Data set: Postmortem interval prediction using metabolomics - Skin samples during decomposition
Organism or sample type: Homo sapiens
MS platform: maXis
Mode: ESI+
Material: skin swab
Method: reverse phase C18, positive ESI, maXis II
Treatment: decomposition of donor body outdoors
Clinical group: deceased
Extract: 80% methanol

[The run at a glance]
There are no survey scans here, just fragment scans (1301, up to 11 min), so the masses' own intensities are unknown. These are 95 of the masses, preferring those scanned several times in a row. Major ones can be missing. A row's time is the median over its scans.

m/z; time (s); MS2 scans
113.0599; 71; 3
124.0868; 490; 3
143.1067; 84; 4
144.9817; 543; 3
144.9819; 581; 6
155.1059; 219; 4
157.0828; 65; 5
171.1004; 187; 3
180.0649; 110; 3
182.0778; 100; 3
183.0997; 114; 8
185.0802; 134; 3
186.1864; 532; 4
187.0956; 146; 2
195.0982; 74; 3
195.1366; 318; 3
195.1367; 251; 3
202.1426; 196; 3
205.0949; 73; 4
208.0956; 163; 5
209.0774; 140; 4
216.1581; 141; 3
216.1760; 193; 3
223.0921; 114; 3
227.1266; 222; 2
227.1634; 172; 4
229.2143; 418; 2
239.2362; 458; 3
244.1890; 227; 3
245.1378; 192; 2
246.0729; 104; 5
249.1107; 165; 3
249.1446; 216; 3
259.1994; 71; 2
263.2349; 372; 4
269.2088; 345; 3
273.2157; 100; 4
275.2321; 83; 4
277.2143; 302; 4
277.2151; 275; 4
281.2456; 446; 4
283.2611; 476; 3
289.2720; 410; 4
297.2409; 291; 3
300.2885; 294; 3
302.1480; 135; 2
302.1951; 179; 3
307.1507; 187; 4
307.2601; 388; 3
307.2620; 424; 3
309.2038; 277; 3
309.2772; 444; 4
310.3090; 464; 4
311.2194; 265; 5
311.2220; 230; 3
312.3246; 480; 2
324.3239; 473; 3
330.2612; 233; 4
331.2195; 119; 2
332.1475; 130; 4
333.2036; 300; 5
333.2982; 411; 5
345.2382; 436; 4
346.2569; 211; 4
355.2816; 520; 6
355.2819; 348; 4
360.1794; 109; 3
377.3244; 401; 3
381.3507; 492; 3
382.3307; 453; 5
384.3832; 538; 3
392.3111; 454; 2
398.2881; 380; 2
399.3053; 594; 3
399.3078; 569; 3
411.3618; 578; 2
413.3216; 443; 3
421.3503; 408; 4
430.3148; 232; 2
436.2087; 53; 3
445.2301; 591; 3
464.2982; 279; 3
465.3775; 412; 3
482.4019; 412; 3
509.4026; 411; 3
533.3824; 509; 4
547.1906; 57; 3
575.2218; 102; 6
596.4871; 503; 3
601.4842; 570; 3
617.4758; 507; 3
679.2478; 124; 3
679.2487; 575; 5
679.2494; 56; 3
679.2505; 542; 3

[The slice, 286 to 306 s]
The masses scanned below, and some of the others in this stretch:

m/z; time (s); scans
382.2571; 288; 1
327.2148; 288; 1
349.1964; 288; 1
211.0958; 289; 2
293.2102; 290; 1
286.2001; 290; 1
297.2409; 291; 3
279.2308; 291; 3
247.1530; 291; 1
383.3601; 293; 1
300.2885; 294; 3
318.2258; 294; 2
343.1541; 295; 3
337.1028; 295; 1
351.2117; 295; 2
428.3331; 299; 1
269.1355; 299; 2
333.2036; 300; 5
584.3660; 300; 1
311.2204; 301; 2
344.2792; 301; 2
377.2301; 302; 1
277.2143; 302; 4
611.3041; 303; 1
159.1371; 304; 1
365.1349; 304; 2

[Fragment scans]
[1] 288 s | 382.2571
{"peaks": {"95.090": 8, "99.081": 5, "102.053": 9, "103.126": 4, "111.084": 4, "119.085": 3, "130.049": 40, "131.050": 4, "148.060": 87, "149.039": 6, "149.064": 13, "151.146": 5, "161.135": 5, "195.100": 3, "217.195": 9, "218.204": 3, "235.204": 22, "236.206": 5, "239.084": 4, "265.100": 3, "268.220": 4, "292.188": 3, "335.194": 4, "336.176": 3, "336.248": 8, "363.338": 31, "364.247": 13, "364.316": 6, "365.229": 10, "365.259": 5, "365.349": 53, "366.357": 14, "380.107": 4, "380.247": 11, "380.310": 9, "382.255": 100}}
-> Likely formula C21H35NO5 ([M+H]+, ion C21H36NO5+). (p = 0.88). Class: Carboxylic acids and derivatives.
Annotated peaks:
  382.255: C21H36NO5+ precursor
  365.229: C21H33O5+ (NH3 lost)
  364.247: C21H34NO4+ (H2O lost)
  235.204: C16H27O+
  217.195: C16H25+
  148.060: C5H10NO4+
  130.049: C5H8NO3+
  99.081: C6H11O+

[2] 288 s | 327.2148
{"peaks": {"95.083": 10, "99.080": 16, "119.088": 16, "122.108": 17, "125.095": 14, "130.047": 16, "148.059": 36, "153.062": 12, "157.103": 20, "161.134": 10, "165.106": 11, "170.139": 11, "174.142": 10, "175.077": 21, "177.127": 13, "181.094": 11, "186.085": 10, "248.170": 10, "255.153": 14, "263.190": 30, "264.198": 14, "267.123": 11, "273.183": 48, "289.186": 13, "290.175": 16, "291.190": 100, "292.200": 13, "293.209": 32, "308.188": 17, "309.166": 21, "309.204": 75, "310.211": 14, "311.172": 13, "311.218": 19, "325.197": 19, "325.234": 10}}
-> Tentative composition C18H31O5+. This scan alone may not settle the call.

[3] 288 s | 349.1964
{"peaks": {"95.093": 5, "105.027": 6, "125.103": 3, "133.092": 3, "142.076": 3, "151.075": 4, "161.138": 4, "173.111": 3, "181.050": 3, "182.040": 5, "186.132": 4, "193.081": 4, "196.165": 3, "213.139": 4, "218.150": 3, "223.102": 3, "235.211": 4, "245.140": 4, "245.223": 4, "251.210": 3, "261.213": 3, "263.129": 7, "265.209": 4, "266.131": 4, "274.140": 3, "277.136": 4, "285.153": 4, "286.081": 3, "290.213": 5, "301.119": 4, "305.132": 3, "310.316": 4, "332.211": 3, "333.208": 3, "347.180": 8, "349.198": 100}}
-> Tentative composition C18H30NaO5+. Another ion of the same compound would help confirm this.

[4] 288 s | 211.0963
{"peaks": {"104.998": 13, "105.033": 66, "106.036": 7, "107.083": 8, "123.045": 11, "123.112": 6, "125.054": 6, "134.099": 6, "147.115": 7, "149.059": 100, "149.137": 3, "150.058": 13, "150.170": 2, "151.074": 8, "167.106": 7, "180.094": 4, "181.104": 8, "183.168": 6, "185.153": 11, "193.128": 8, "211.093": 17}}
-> [M+H]+ of C11H14O4, probably 2-(2-Hydroxyethoxy)ethyl benzoate, O=C(OCCOCCO)c1ccccc1. (p = 0.71). Class: Benzene and substituted derivatives. This scan alone may not settle the call.
Chance of each structure for C11H14O4 [M+H]+:
  2-(2-Hydroxyethoxy)ethyl benzoate, O=C(OCCOCCO)c1ccccc1: 0.71
  not listed: 0.29
Annotated peaks:
  167.106: C10H15O2+ (CO2 lost)
  151.074: C9H11O2+ (piece *CCOC(=O)c1ccccc1)
  149.059: C9H9O2+ (piece *CCOC(=O)c1ccccc1)
  123.045: C7H7O2+ (piece *OC(=O)c1ccccc1)
  105.033: C7H5O+ benzoyl

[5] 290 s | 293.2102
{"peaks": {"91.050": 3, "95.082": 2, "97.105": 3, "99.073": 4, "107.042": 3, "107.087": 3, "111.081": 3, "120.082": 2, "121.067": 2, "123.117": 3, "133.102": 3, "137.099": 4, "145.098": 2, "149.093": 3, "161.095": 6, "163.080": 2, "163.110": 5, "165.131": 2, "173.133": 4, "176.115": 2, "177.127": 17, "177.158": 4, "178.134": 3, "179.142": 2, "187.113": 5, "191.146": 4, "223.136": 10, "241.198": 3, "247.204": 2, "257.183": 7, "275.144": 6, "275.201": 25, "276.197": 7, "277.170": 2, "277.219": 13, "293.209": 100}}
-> Composition C18H29O3+; not identified further.

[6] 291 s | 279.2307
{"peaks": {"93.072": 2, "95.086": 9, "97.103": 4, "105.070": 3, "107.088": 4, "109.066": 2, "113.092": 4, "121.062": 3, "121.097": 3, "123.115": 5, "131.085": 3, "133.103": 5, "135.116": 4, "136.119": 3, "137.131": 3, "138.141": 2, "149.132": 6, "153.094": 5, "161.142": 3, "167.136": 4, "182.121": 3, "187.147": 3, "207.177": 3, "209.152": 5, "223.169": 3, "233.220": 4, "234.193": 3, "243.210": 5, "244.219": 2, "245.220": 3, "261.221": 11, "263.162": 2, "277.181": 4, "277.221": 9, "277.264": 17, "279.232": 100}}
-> Tentative composition C18H31O2+.

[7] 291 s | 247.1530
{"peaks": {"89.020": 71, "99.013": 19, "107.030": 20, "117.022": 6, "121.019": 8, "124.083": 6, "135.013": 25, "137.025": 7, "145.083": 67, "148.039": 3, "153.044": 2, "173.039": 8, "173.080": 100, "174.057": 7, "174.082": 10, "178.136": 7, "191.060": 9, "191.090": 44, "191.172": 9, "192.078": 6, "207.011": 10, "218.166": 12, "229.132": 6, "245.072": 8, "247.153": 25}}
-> Composition C12H23O5+; not identified further. This scan alone may not settle the call.

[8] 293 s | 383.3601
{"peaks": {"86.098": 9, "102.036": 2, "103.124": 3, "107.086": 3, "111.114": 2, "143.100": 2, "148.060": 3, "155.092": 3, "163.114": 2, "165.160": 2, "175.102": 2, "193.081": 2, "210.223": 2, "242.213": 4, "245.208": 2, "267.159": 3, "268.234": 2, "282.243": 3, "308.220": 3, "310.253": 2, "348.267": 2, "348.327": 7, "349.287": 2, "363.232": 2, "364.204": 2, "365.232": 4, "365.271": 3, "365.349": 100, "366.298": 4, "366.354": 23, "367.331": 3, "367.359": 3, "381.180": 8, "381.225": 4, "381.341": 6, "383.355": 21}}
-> Mass differences fit H2O to 365.349. Ranked ion formulas (unconfirmed): C23H47N2O2+, score 0.83. The first would be C23H46N2O2 as [M+H]+. Under C23H47N2O2+: fragments: 365.349 C23H45N2O+, 348.327 C23H42NO+, 86.098 C5H12N+. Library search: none.

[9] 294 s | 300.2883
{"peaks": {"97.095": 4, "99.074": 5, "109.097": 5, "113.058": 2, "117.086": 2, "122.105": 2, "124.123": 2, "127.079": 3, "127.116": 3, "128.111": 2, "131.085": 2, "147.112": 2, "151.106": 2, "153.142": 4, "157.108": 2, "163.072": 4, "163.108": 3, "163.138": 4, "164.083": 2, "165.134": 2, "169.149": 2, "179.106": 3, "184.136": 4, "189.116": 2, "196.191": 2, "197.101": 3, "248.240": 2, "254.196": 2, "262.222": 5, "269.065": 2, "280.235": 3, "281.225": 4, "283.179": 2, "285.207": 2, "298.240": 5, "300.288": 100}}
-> Tentative composition C18H38NO2+.

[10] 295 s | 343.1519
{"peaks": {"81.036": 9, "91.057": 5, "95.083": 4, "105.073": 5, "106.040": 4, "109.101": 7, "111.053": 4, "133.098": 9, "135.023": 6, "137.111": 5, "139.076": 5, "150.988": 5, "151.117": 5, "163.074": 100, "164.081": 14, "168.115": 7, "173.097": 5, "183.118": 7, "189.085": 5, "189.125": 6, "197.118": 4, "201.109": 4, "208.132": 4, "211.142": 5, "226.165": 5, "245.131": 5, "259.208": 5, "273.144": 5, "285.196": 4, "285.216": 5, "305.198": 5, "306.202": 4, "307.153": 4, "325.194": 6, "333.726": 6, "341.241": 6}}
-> [M+H]+ of C20H22O5, probably Di(propylene glycol) dibenzoate, CC(COCC(C)OC(=O)c1ccccc1)OC(=O)c1ccccc1. (p = 0.79).
Chance of each structure for C20H22O5 [M+H]+:
  Di(propylene glycol) dibenzoate, CC(COCC(C)OC(=O)c1ccccc1)OC(=O)c1ccccc1: 0.79
  not listed: 0.21
Annotated peaks:
  245.131: C19H17+
  197.118: C11H17O3+
  183.118: C14H15+
  173.097: C12H13O+
  163.074: C10H11O2+ (piece *CC(C)OC(=O)c1ccccc1)
  139.076: C8H11O2+
  109.101: C8H13+

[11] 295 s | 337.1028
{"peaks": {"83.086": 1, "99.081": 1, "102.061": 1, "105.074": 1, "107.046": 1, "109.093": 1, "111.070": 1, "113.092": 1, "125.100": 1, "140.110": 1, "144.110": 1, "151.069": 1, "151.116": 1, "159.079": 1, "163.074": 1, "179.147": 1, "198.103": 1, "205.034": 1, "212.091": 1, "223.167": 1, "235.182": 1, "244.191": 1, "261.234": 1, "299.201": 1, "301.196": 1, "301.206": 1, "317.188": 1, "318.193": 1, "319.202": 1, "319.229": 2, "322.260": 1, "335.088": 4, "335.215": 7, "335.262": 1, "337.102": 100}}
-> Tentative composition C18H18NaO5+. Another ion of the same compound would help confirm this.

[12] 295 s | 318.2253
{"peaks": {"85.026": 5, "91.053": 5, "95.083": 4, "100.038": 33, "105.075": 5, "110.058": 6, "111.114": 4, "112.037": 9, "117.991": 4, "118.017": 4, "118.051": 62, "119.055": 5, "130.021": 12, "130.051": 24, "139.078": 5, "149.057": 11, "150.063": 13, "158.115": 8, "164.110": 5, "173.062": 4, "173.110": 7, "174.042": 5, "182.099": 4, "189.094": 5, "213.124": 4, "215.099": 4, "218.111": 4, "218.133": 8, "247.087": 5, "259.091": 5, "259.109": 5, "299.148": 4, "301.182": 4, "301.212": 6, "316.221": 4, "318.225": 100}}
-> Tentative composition C16H32NO5+. This scan alone may not settle the call. (p = 0.76).
Annotated peaks:
  318.225: C16H32NO5+ precursor
  130.051: C5H8NO3+
  118.051: C4H8NO3+
  100.038: C4H6NO2+
  91.053: C7H7+

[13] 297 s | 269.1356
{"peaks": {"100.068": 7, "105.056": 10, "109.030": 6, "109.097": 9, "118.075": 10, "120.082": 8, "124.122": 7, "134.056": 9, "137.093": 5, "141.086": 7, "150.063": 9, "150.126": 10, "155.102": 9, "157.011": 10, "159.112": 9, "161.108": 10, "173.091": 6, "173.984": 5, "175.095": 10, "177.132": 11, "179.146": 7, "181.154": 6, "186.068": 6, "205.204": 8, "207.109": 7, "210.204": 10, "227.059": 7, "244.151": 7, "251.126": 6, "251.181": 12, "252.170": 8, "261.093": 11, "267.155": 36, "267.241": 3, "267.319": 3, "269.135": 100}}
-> Mass differences fit H2O to 251.126, C5H8O4 to 137.093. No formula scored well. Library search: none.

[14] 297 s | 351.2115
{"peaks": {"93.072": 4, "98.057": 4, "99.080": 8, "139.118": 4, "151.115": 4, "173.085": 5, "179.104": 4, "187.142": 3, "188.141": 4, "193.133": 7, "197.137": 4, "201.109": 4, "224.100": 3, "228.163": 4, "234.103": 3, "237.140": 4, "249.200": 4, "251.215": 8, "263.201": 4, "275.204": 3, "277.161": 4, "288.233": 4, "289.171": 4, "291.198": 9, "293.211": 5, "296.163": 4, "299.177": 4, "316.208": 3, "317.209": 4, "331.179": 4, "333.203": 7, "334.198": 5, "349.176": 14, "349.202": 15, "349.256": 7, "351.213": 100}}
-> Tentative composition C20H31O5+. This scan alone may not settle the call.

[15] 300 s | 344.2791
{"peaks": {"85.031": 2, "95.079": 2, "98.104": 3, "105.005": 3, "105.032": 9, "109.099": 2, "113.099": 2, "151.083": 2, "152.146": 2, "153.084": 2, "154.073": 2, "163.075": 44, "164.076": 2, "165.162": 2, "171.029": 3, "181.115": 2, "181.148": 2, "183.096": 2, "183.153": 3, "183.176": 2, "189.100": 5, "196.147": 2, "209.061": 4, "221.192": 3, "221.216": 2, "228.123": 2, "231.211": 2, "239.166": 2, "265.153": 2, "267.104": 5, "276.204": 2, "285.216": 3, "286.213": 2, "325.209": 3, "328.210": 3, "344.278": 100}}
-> Ranked ion formulas (unconfirmed): C19H38NO4+, score 0.16. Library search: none.

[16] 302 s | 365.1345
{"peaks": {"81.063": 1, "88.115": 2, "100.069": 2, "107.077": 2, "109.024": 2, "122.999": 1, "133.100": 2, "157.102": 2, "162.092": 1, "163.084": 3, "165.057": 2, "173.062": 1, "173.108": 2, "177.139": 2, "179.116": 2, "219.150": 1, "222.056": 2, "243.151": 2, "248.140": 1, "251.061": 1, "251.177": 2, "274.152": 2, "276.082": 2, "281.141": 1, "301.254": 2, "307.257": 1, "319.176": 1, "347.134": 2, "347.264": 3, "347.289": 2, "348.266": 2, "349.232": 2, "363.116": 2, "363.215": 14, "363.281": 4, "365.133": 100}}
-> Composition C20H22NaO5+; not identified further. Another ion of the same compound would help confirm this.

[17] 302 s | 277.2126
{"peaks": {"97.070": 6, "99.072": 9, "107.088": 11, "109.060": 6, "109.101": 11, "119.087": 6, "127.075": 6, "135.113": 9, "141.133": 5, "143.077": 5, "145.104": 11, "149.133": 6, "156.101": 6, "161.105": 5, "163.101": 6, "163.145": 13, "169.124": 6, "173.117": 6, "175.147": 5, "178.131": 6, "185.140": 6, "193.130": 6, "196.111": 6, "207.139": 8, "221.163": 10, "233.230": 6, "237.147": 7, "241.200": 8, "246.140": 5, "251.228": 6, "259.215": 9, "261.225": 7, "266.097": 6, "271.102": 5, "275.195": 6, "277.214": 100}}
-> Tentative composition C18H29O2+. This scan alone may not settle the call.

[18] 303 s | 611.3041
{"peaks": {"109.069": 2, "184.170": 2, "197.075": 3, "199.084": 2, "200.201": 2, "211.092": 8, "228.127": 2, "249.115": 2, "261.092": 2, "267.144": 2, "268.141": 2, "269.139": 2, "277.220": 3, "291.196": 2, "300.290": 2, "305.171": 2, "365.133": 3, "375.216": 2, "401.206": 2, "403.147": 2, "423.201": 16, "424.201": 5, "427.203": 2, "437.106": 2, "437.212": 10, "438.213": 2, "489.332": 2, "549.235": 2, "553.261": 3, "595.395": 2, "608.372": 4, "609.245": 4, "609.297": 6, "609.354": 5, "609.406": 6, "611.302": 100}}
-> Composition C29H48NaO12+; not identified further. Another ion of the same compound would help confirm this.

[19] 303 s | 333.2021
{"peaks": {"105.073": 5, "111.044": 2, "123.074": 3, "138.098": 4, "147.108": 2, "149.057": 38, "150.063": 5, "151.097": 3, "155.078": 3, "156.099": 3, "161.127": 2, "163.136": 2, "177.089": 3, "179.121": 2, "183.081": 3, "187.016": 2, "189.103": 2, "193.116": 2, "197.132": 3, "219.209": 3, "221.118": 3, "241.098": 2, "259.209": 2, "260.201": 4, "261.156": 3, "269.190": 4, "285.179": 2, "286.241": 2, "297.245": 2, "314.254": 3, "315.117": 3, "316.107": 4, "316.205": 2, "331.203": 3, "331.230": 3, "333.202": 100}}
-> Tentative composition C20H29O4+. This scan alone may not settle the call.

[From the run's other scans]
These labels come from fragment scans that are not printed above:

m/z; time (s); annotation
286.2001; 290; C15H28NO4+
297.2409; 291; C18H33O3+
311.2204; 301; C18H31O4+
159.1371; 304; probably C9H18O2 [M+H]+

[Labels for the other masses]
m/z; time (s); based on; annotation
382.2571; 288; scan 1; probably C21H35NO5 [M+H]+
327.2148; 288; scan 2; tentatively C18H31O5+
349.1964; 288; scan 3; tentatively C18H30NaO5+
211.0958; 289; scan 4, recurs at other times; likely 2-(2-Hydroxyethoxy)ethyl benzoate, C11H14O4 [M+H]+, usually a lab contaminant (perhaps background, or a peak's tail)
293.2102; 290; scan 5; probably C18H29O3+
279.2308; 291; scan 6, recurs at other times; tentatively C18H31O2+ (perhaps background, or a peak's tail)
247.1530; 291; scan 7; probably C12H23O5+
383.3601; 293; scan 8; unlabelled
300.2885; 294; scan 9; tentatively C18H38NO2+
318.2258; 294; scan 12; tentatively C16H32NO5+
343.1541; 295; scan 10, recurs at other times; likely Di(propylene glycol) dibenzoate, C20H22O5 [M+H]+, usually a lab contaminant (perhaps background, or a peak's tail)
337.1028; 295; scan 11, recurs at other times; tentatively C18H18NaO5+ (perhaps background, or a peak's tail)
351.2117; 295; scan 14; tentatively C20H31O5+
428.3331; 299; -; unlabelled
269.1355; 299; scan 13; unlabelled
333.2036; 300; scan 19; tentatively C20H29O4+
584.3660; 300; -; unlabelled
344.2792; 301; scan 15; unlabelled
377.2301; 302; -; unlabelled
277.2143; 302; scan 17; tentatively C18H29O2+
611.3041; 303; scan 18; probably C29H48NaO12+
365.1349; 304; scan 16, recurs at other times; probably C20H22NaO5+ (perhaps background, or a peak's tail)